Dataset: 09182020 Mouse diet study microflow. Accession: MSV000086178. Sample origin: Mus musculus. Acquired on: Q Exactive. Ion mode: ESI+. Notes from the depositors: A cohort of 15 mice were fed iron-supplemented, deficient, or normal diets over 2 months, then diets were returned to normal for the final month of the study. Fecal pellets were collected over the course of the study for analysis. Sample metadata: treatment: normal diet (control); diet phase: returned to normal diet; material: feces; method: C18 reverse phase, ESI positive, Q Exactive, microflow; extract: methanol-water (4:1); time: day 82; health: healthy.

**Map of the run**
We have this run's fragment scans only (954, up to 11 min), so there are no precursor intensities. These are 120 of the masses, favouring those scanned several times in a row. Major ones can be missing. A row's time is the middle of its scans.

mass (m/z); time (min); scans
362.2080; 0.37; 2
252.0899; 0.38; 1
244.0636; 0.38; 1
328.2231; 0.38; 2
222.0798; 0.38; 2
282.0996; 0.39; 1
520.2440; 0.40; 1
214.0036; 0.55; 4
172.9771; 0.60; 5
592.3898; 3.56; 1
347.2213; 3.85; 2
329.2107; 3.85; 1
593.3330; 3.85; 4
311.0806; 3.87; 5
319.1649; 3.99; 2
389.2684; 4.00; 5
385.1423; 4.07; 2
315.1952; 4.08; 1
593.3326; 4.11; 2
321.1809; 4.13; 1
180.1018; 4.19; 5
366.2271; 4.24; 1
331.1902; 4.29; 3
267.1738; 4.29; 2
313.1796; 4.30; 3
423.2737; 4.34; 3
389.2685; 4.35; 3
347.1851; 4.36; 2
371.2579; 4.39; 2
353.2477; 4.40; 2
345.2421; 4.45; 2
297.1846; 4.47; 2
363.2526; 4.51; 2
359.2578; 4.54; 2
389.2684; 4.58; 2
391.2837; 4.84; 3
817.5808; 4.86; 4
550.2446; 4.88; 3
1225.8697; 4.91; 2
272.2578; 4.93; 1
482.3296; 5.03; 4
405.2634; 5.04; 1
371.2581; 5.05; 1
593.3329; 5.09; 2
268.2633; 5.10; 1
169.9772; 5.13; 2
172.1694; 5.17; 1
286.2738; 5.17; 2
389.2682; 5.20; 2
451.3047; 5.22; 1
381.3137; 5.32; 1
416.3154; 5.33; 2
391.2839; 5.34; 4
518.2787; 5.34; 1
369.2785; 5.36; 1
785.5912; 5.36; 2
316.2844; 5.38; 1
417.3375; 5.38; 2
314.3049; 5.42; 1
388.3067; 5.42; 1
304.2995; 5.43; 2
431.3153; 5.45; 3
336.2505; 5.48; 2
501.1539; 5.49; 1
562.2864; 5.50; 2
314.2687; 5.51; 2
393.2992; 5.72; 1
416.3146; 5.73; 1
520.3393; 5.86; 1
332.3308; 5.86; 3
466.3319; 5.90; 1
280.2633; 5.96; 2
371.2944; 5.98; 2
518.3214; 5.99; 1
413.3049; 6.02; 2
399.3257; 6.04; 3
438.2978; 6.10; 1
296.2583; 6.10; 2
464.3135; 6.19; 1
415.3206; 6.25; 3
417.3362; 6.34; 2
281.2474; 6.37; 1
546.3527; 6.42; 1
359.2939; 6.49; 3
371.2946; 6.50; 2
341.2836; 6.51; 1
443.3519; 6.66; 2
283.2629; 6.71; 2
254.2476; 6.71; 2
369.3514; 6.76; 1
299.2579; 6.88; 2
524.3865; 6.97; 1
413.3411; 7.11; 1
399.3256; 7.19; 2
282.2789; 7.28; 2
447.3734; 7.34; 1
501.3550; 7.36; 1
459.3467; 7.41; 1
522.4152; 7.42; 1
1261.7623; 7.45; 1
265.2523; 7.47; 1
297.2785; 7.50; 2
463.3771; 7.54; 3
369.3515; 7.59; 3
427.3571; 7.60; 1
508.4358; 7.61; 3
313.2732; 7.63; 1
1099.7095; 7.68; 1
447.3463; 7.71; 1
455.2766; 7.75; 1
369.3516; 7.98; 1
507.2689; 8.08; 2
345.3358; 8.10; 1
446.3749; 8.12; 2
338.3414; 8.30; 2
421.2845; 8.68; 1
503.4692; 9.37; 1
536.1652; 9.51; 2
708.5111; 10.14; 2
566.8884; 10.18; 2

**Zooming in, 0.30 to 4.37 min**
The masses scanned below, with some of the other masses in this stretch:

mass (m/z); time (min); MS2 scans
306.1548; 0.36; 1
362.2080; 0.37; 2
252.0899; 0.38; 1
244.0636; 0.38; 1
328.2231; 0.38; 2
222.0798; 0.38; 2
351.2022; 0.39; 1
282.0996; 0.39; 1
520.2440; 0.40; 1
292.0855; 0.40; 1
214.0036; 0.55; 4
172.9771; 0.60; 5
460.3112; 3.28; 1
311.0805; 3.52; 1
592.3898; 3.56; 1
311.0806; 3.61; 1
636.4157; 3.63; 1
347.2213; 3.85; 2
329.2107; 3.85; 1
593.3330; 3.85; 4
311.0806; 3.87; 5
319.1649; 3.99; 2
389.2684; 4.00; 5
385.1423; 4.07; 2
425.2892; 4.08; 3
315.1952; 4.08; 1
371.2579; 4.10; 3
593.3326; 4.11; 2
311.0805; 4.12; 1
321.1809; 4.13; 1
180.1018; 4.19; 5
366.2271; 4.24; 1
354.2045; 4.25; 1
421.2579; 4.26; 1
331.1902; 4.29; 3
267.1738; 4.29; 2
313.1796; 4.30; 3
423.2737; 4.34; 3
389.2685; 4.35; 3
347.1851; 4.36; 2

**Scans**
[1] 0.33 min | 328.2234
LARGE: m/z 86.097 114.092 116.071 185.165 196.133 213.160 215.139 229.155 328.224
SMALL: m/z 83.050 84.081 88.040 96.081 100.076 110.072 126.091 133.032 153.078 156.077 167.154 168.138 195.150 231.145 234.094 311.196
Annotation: Likely formula C16H29N3O4 ([M+H]+, ion C16H30N3O4+).
Fragment ions: m/z 84.081 C5H10N+; m/z 86.097 C5H12N+; m/z 100.076 C5H10NO+; m/z 110.072 C5H8N3+; m/z 114.092 C6H12NO+; m/z 116.071 C5H10NO2+; m/z 126.091 C7H12NO+; m/z 167.154 C10H19N2+; m/z 168.138 C10H18NO+; m/z 185.165 C10H21N2O+; m/z 196.133 C11H18NO2+; m/z 213.160 C11H21N2O2+; m/z 215.139 C10H19N2O3+; m/z 229.155 C11H21N2O3+; m/z 311.196 C16H27N2O4+; m/z 328.224 precursor
Chance of each structure for C16H29N3O4 [M+H]+: Val-Leu-Pro, CC(C)CC(NC(=O)C(N)C(C)C)C(=O)N1CCCC1C(=O)O 15%; Val-Ile-Pro, CCC(C)C(NC(=O)C(N)C(C)C)C(=O)N1CCCC1C(=O)O 10%; Ile-Val-Pro, CCC(C)C(N)C(=O)NC(C(=O)N1CCCC1C(=O)O)C(C)C 5%; Leu-Val-Pro, CC(C)CC(N)C(=O)NC(C(=O)N1CCCC1C(=O)O)C(C)C 5%; other 65%

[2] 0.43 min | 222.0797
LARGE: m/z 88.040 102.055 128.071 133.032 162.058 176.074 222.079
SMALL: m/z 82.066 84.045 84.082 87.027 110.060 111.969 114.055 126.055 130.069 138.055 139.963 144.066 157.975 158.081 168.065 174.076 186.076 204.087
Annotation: Likely formula C8H15NO4S ([M+H]+, ion C8H16NO4S+).
Fragment ions: m/z 88.040 C3H6NO2+; m/z 102.055 C4H8NO2+; m/z 126.055 C6H8NO2+; m/z 128.071 C6H10NO2+; m/z 130.069 C6H12NS+; m/z 133.032 C5H9O2S+; m/z 138.055 C7H8NO2+; m/z 162.058 C6H12NO2S+; m/z 176.074 C7H14NO2S+; m/z 186.076 C8H12NO4+; m/z 222.079 precursor
Chance of each structure for C8H15NO4S [M+H]+: 2-(1-carboxyethylamino)-4-methylsulfanylbutanoic acid, CSCCC(NC(C)C(=O)O)C(=O)O 49%; other 51%

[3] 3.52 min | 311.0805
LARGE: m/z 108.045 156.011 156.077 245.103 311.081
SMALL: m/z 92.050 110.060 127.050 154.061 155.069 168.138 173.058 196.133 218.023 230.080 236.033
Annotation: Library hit: Sulfadimethoxine; C12H14N4O4S; [M+H]+; COc1cc(NS(=O)(=O)c2ccc(N)cc2)nc(OC)n1.
Fragment ions: m/z 92.050 C6H6N+ (piece *c1ccc(N)cc1); m/z 108.045 C6H6NO+; m/z 110.060 C6H8NO+; m/z 127.050 C5H7N2O2+; m/z 154.061 C6H8N3O2+ (piece *Nc1cc(OC)nc(OC)n1); m/z 156.011 C6H6NO2S+ (piece *S(=O)(=O)c1ccc(N)cc1); m/z 156.077 C6H10N3O2+ (piece *Nc1cc(OC)nc(OC)n1); m/z 218.023 C6H8N3O4S+ (piece *S(=O)(=O)Nc1cc(OC)nc(OC)n1); m/z 245.103 C12H13N4O2+; m/z 311.081 precursor

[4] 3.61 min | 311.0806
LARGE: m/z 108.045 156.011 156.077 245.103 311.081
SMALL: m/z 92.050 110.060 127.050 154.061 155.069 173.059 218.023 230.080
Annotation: [M+H]+, C12H14N4O4S, O(C)c1nc(NS(=O)(=O)c2ccc(N)cc2)cc(OC)n1, Sulfadimethoxine [level 2].
Fragment ions: m/z 92.050 C6H6N+ (piece *c1ccc(N)cc1); m/z 108.045 C6H6NO+; m/z 110.060 C6H8NO+; m/z 127.050 C5H7N2O2+; m/z 154.061 C6H8N3O2+ (piece *Nc1cc(OC)nc(OC)n1); m/z 156.011 C6H6NO2S+ (piece *S(=O)(=O)c1ccc(N)cc1); m/z 156.077 C6H10N3O2+ (piece *Nc1cc(OC)nc(OC)n1); m/z 218.023 C6H8N3O4S+ (piece *S(=O)(=O)Nc1cc(OC)nc(OC)n1); m/z 245.103 C12H13N4O2+; m/z 311.081 precursor

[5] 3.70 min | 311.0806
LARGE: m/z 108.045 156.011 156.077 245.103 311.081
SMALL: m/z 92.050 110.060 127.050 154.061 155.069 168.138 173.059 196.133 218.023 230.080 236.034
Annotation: Neutral formula C12H14N4O4S ([M+H]+); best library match Sulfadimethoxine, SMILES COc1cc(NS(=O)(=O)c2ccc(N)cc2)nc(OC)n1.
Fragment ions: m/z 92.050 C6H6N+ (piece *c1ccc(N)cc1); m/z 108.045 C6H6NO+; m/z 110.060 C6H8NO+; m/z 127.050 C5H7N2O2+; m/z 154.061 C6H8N3O2+ (piece *Nc1cc(OC)nc(OC)n1); m/z 156.011 C6H6NO2S+ (piece *S(=O)(=O)c1ccc(N)cc1); m/z 156.077 C6H10N3O2+ (piece *Nc1cc(OC)nc(OC)n1); m/z 218.023 C6H8N3O4S+ (piece *S(=O)(=O)Nc1cc(OC)nc(OC)n1); m/z 245.103 C12H13N4O2+; m/z 311.081 precursor

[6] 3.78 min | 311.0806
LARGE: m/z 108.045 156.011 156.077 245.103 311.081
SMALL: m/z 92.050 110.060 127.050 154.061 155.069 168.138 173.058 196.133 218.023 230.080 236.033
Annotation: C12H14N4O4S, seen as [M+H]+. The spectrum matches Sulfadimethoxine, COc1cc(NS(=O)(=O)c2ccc(N)cc2)nc(OC)n1 (MSI level 2).
Fragment ions: m/z 92.050 C6H6N+ (piece *c1ccc(N)cc1); m/z 108.045 C6H6NO+; m/z 110.060 C6H8NO+; m/z 127.050 C5H7N2O2+; m/z 154.061 C6H8N3O2+ (piece *Nc1cc(OC)nc(OC)n1); m/z 156.011 C6H6NO2S+ (piece *S(=O)(=O)c1ccc(N)cc1); m/z 156.077 C6H10N3O2+ (piece *Nc1cc(OC)nc(OC)n1); m/z 218.023 C6H8N3O4S+ (piece *S(=O)(=O)Nc1cc(OC)nc(OC)n1); m/z 245.103 C12H13N4O2+; m/z 311.081 precursor

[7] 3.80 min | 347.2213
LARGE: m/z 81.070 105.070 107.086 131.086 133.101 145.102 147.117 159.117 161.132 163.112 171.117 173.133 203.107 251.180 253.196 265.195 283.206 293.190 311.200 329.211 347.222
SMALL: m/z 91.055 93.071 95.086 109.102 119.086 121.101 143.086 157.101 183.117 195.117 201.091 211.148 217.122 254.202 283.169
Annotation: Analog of Digitoxigenin (CC12CCC(O)CC1CCC1C2CCC2(C)C(C3=CC(=O)OC3)CCC12O); mass difference -28.0313, -C2H4. 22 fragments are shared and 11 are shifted. Ion C21H31O4+, neutral C21H30O4. The formula is firmer than the structure.
Fragment ions: m/z 81.070 C6H9+; m/z 91.055 C7H7+; m/z 93.071 C7H9+; m/z 95.086 C7H11+; m/z 105.070 C8H9+; m/z 107.086 C8H11+; m/z 109.102 C8H13+; m/z 119.086 C9H11+; m/z 131.086 C10H11+; m/z 133.101 C10H13+; m/z 143.086 C11H11+; m/z 145.102 C11H13+; m/z 147.117 C11H15+; m/z 157.101 C12H13+; m/z 159.117 C12H15+; m/z 161.132 C12H17+; m/z 171.117 C13H15+; m/z 173.133 C13H17+; m/z 183.117 C14H15+; m/z 203.107 C13H15O2+; m/z 217.122 C14H17O2+; m/z 251.180 C19H23+; m/z 265.195 C20H25+; m/z 293.190 C21H25O+; m/z 311.200 C21H27O2+; m/z 329.211 C21H29O3+; m/z 347.222 precursor

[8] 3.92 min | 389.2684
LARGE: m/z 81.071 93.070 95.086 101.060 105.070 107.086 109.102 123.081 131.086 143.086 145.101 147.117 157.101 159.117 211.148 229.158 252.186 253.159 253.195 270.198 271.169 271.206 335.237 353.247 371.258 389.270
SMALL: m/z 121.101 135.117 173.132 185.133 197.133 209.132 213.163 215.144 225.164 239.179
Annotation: Composition C24H37O4+; not identified further. Class: Steroids and steroid derivatives.
Fragment ions: m/z 81.071 C6H9+; m/z 93.070 C7H9+; m/z 95.086 C7H11+; m/z 101.060 C5H9O2+; m/z 105.070 C8H9+; m/z 107.086 C8H11+; m/z 109.102 C8H13+; m/z 123.081 C8H11O+; m/z 131.086 C10H11+; m/z 135.117 C10H15+; m/z 143.086 C11H11+; m/z 145.101 C11H13+; m/z 147.117 C11H15+; m/z 157.101 C12H13+; m/z 159.117 C12H15+; m/z 173.132 C13H17+; m/z 185.133 C14H17+; m/z 197.133 C15H17+; m/z 209.132 C16H17+; m/z 211.148 C16H19+; m/z 213.163 C16H21+; m/z 215.144 C15H19O+; m/z 225.164 C17H21+; m/z 229.158 C16H21O+; m/z 239.179 C18H23+; m/z 253.195 C19H25+; m/z 270.198 C19H26O+•; m/z 271.169 C18H23O2+; m/z 271.206 C19H27O+; m/z 335.237 C24H31O+; m/z 353.247 C24H33O2+; m/z 371.258 C24H35O3+; m/z 389.270 precursor

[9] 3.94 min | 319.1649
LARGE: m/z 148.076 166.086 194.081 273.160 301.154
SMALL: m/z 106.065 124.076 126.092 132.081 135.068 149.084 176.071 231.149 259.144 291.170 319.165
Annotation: Likely formula C17H22N2O4 ([M+H]+, ion C17H23N2O4+).
Fragment ions: m/z 124.076 C7H10NO+; m/z 148.076 C9H10NO+; m/z 166.086 C9H12NO2+; m/z 176.071 C10H10NO2+; m/z 194.081 C10H12NO3+; m/z 231.149 C14H19N2O+; m/z 259.144 C15H19N2O2+; m/z 273.160 C16H21N2O2+; m/z 291.170 C16H23N2O3+; m/z 301.154 C17H21N2O3+; m/z 319.165 precursor

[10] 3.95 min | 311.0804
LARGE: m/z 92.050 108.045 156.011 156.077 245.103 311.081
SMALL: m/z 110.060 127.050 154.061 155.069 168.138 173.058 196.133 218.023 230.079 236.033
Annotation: Putatively Sulfadimethoxine (C12H14N4O4S, [M+H]+): COc1cc(NS(=O)(=O)c2ccc(N)cc2)nc(OC)n1.
Fragment ions: m/z 92.050 C6H6N+ (piece *c1ccc(N)cc1); m/z 108.045 C6H6NO+; m/z 110.060 C6H8NO+; m/z 127.050 C5H7N2O2+; m/z 154.061 C6H8N3O2+ (piece *Nc1cc(OC)nc(OC)n1); m/z 156.011 C6H6NO2S+ (piece *S(=O)(=O)c1ccc(N)cc1); m/z 156.077 C6H10N3O2+ (piece *Nc1cc(OC)nc(OC)n1); m/z 218.023 C6H8N3O4S+ (piece *S(=O)(=O)Nc1cc(OC)nc(OC)n1); m/z 245.103 C12H13N4O2+; m/z 311.081 precursor

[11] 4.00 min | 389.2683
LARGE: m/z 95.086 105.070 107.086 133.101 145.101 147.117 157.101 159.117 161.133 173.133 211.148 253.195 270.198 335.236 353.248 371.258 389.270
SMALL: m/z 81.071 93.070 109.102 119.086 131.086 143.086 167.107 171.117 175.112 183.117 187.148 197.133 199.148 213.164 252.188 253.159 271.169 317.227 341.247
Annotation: Composition C24H37O4+; not identified further.
Fragment ions: m/z 81.071 C6H9+; m/z 93.070 C7H9+; m/z 95.086 C7H11+; m/z 105.070 C8H9+; m/z 107.086 C8H11+; m/z 109.102 C8H13+; m/z 119.086 C9H11+; m/z 131.086 C10H11+; m/z 133.101 C10H13+; m/z 143.086 C11H11+; m/z 145.101 C11H13+; m/z 147.117 C11H15+; m/z 157.101 C12H13+; m/z 159.117 C12H15+; m/z 161.133 C12H17+; m/z 167.107 C10H15O2+; m/z 171.117 C13H15+; m/z 173.133 C13H17+; m/z 175.112 C12H15O+; m/z 183.117 C14H15+; m/z 187.148 C14H19+; m/z 197.133 C15H17+; m/z 199.148 C15H19+; m/z 211.148 C16H19+; m/z 213.164 C16H21+; m/z 253.195 C19H25+; m/z 270.198 C19H26O+•; m/z 271.169 C18H23O2+; m/z 317.227 C24H29+; m/z 335.236 C24H31O+; m/z 353.248 C24H33O2+; m/z 371.258 C24H35O3+; m/z 389.270 precursor

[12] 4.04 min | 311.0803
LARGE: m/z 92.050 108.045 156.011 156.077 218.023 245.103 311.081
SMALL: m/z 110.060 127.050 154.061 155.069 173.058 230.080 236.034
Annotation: C12H14N4O4S, seen as [M+H]+. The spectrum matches Sulfadimethoxine, COc1cc(NS(=O)(=O)c2ccc(N)cc2)nc(OC)n1 (MSI level 2).
Fragment ions: m/z 92.050 C6H6N+ (piece *c1ccc(N)cc1); m/z 108.045 C6H6NO+; m/z 110.060 C6H8NO+; m/z 127.050 C5H7N2O2+; m/z 154.061 C6H8N3O2+ (piece *Nc1cc(OC)nc(OC)n1); m/z 156.011 C6H6NO2S+ (piece *S(=O)(=O)c1ccc(N)cc1); m/z 156.077 C6H10N3O2+ (piece *Nc1cc(OC)nc(OC)n1); m/z 218.023 C6H8N3O4S+ (piece *S(=O)(=O)Nc1cc(OC)nc(OC)n1); m/z 245.103 C12H13N4O2+; m/z 311.081 precursor

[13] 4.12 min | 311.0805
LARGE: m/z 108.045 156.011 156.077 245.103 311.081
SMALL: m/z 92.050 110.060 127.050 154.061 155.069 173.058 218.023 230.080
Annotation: Putatively Sulfadimethoxine (C12H14N4O4S, [M+H]+): Nc1ccc(S(=O)(=O)Nc2cc(OC)nc(OC)n2)cc1.
Fragment ions: m/z 92.050 C6H6N+ (piece *c1ccc(N)cc1); m/z 108.045 C6H6NO+; m/z 110.060 C6H8NO+; m/z 127.050 C5H7N2O2+; m/z 154.061 C6H8N3O2+ (piece *Nc1cc(OC)nc(OC)n1); m/z 156.011 C6H6NO2S+ (piece *S(=O)(=O)c1ccc(N)cc1); m/z 156.077 C6H10N3O2+ (piece *Nc1cc(OC)nc(OC)n1); m/z 218.023 C6H8N3O4S+ (piece *S(=O)(=O)Nc1cc(OC)nc(OC)n1); m/z 245.103 C12H13N4O2+; m/z 311.081 precursor

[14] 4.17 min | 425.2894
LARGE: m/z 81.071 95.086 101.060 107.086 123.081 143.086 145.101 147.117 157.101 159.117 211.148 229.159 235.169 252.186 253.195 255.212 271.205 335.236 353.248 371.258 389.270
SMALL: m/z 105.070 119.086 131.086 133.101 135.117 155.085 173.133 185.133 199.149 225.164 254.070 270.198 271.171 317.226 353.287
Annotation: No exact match. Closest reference: a known compound, COCCCOC(=O)CCC(C)C1CCC2C3C(O)CC4CC(O)CCC4(C)C3CC(=O)C12C ([M+H]+ 479.3367), shifted by -54.0470 (-C4H6). (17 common, 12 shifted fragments) So [M+H]+ of C24H40O6. The formula is firmer than the structure.
Fragment ions: m/z 81.071 C6H9+; m/z 95.086 C7H11+; m/z 105.070 C8H9+; m/z 107.086 C8H11+; m/z 119.086 C9H11+; m/z 131.086 C10H11+; m/z 133.101 C10H13+; m/z 135.117 C10H15+; m/z 143.086 C11H11+; m/z 145.101 C11H13+; m/z 147.117 C11H15+; m/z 157.101 C12H13+; m/z 159.117 C12H15+; m/z 185.133 C14H17+; m/z 199.149 C15H19+; m/z 211.148 C16H19+; m/z 225.164 C17H21+; m/z 353.248 C24H33O2+; m/z 371.258 C24H35O3+; m/z 389.270 C24H37O4+

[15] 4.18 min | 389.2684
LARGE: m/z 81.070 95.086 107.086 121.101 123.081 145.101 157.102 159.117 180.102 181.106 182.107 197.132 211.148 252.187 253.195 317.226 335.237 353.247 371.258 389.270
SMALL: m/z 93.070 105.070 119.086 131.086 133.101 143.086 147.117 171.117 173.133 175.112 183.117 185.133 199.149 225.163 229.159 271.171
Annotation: Comes out with scan 14, and the two masses fit one molecule, C24H40O6, as [M+H]+ there and [M+H-2H2O]+ here. The ion is then C24H37O4+.
Fragment ions: m/z 81.070 C6H9+; m/z 93.070 C7H9+; m/z 95.086 C7H11+; m/z 105.070 C8H9+; m/z 107.086 C8H11+; m/z 119.086 C9H11+; m/z 123.081 C8H11O+; m/z 131.086 C10H11+; m/z 133.101 C10H13+; m/z 143.086 C11H11+; m/z 145.101 C11H13+; m/z 147.117 C11H15+; m/z 157.102 C12H13+; m/z 159.117 C12H15+; m/z 171.117 C13H15+; m/z 173.133 C13H17+; m/z 175.112 C12H15O+; m/z 183.117 C14H15+; m/z 185.133 C14H17+; m/z 197.132 C15H17+; m/z 199.149 C15H19+; m/z 211.148 C16H19+; m/z 229.159 C16H21O+; m/z 252.187 C19H24+•; m/z 253.195 C19H25+; m/z 271.171 C18H23O2+; m/z 317.226 C24H29+; m/z 335.237 C24H31O+; m/z 353.247 C24H33O2+; m/z 371.258 C24H35O3+; m/z 389.270 precursor
Chance of each structure: 9(11),(5beta)-Cholenic acid-3alpha-ol-12-one, CC(CCC(=O)O)C1CCC2C3CCC4CC(O)CCC4(C)C3=CC(=O)C12C as [M+H]+ 6%; 3beta,7alpha,12alpha-Trihydroxychol-5-en-24-oic Acid, CC(CCC(=O)O)C1CCC2C3C(O)C=C4CC(O)CCC4(C)C3CC(O)C12C as [M+H-H2O]+ 5%; other 89%

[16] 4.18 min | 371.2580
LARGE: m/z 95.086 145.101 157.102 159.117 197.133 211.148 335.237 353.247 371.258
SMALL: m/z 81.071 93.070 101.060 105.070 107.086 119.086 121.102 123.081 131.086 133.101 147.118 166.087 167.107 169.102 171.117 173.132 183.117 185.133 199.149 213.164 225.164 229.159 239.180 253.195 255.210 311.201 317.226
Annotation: Composition C24H35O3+; not identified further.
Fragment ions: m/z 81.071 C6H9+; m/z 93.070 C7H9+; m/z 95.086 C7H11+; m/z 101.060 C5H9O2+; m/z 105.070 C8H9+; m/z 107.086 C8H11+; m/z 119.086 C9H11+; m/z 123.081 C8H11O+; m/z 131.086 C10H11+; m/z 133.101 C10H13+; m/z 145.101 C11H13+; m/z 147.118 C11H15+; m/z 157.102 C12H13+; m/z 159.117 C12H15+; m/z 167.107 C10H15O2+; m/z 169.102 C13H13+; m/z 171.117 C13H15+; m/z 173.132 C13H17+; m/z 183.117 C14H15+; m/z 185.133 C14H17+; m/z 197.133 C15H17+; m/z 199.149 C15H19+; m/z 211.148 C16H19+; m/z 213.164 C16H21+; m/z 225.164 C17H21+; m/z 229.159 C16H21O+; m/z 239.180 C18H23+; m/z 253.195 C19H25+; m/z 255.210 C19H27+; m/z 311.201 C21H27O2+; m/z 317.226 C24H29+; m/z 335.237 C24H31O+; m/z 353.247 C24H33O2+; m/z 371.258 precursor

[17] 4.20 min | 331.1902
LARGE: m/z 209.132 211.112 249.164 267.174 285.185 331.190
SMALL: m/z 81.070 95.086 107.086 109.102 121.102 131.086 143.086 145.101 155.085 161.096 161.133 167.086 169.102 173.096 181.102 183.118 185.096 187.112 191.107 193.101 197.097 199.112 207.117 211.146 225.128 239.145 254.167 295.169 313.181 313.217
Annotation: Composition C20H27O4+; not identified further.
Fragment ions: m/z 169.102 C13H13+; m/z 173.096 C12H13O+; m/z 187.112 C13H15O+; m/z 197.097 C14H13O+; m/z 209.132 C16H17+; m/z 211.112 C15H15O+; m/z 225.128 C16H17O+; m/z 249.164 C19H21+; m/z 267.174 C19H23O+; m/z 285.185 C19H25O2+; m/z 313.181 C20H25O3+; m/z 331.190 precursor

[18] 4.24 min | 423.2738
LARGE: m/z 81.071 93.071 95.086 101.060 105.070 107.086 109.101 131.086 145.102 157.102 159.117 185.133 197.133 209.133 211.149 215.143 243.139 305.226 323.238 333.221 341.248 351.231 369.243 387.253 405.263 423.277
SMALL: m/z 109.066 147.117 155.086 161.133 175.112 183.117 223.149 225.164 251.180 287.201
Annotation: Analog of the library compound (CCC(CO)OC(=O)CCC(C)C1CCC2C3C(=O)CC4CC(O)CCC4(C)C3CC(=O)C12C); mass difference -54.0470, -C4H6. 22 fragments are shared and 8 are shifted. Ion C24H39O6+, neutral C24H38O6. The link is tentative.
Fragment ions: m/z 93.071 C7H9+; m/z 95.086 C7H11+; m/z 105.070 C8H9+; m/z 107.086 C8H11+; m/z 109.066 C7H9O+; m/z 131.086 C10H11+; m/z 145.102 C11H13+; m/z 147.117 C11H15+; m/z 155.086 C12H11+; m/z 157.102 C12H13+; m/z 159.117 C12H15+; m/z 175.112 C12H15O+; m/z 183.117 C14H15+; m/z 185.133 C14H17+; m/z 197.133 C15H17+; m/z 209.133 C16H17+; m/z 211.149 C16H19+; m/z 215.143 C15H19O+; m/z 223.149 C17H19+; m/z 287.201 C19H27O2+; m/z 305.226 C23H29+; m/z 323.238 C23H31O+; m/z 333.221 C24H29O+; m/z 341.248 C23H33O2+; m/z 351.231 C24H31O2+; m/z 369.243 C24H33O3+; m/z 387.253 C24H35O4+; m/z 405.263 C24H37O5+; m/z 423.277 precursor

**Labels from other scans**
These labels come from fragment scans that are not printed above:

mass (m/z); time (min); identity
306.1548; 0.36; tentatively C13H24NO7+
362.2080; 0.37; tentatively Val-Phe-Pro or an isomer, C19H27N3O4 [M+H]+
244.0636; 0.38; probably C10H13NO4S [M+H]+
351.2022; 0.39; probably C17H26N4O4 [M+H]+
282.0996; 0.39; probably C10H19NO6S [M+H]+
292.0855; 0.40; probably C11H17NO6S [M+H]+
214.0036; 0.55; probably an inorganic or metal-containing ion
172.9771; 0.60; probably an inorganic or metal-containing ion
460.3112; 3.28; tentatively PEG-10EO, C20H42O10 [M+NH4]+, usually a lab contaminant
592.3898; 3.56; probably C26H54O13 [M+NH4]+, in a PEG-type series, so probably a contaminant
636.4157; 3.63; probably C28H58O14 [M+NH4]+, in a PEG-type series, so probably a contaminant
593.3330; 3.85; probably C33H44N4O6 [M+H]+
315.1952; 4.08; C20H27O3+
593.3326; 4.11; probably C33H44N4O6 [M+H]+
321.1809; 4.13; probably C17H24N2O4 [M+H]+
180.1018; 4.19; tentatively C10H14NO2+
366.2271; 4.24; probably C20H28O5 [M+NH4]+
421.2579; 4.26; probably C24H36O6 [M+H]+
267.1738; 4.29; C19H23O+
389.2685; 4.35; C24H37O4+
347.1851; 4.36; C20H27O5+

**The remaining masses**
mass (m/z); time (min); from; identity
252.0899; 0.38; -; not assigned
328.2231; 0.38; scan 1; probably C16H29N3O4 [M+H]+
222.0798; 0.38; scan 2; probably C8H15NO4S [M+H]+
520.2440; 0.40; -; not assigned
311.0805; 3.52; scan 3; putatively Sulfadimethoxine, C12H14N4O4S [M+H]+, often an added standard
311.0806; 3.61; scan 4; putatively Sulfadimethoxine, C12H14N4O4S [M+H]+, often an added standard
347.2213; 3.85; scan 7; C21H31O4+
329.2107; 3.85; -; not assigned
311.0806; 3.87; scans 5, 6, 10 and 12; putatively Sulfadimethoxine, C12H14N4O4S [M+H]+, often an added standard
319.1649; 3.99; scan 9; probably C17H22N2O4 [M+H]+
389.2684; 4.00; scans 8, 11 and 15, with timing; probably [M+H-2H2O]+ of the molecule that gives 425.2892 (C24H40O6)
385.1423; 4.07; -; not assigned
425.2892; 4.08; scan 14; probably C24H40O6 [M+H]+
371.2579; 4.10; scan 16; C24H35O3+
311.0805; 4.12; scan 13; putatively Sulfadimethoxine, C12H14N4O4S [M+H]+, often an added standard
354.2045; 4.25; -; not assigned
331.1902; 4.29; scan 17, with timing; probably [M+H-H2O]+ of the molecule that gives 366.2271 (C20H28O5)
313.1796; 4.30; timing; probably [M+H-2H2O]+ of the molecule that gives 366.2271 (C20H28O5)
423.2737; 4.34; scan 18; C24H39O6+

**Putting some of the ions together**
- At 4.08 min, 2 masses probably come from one molecule, C24H40O6: 425.2892 [M+H]+ and 389.2684 [M+H-2H2O]+.
- At 4.24 min, 3 masses probably come from one molecule, C20H28O5: 366.2271 [M+NH4]+, 331.1902 [M+H-H2O]+ and 313.1796 [M+H-2H2O]+.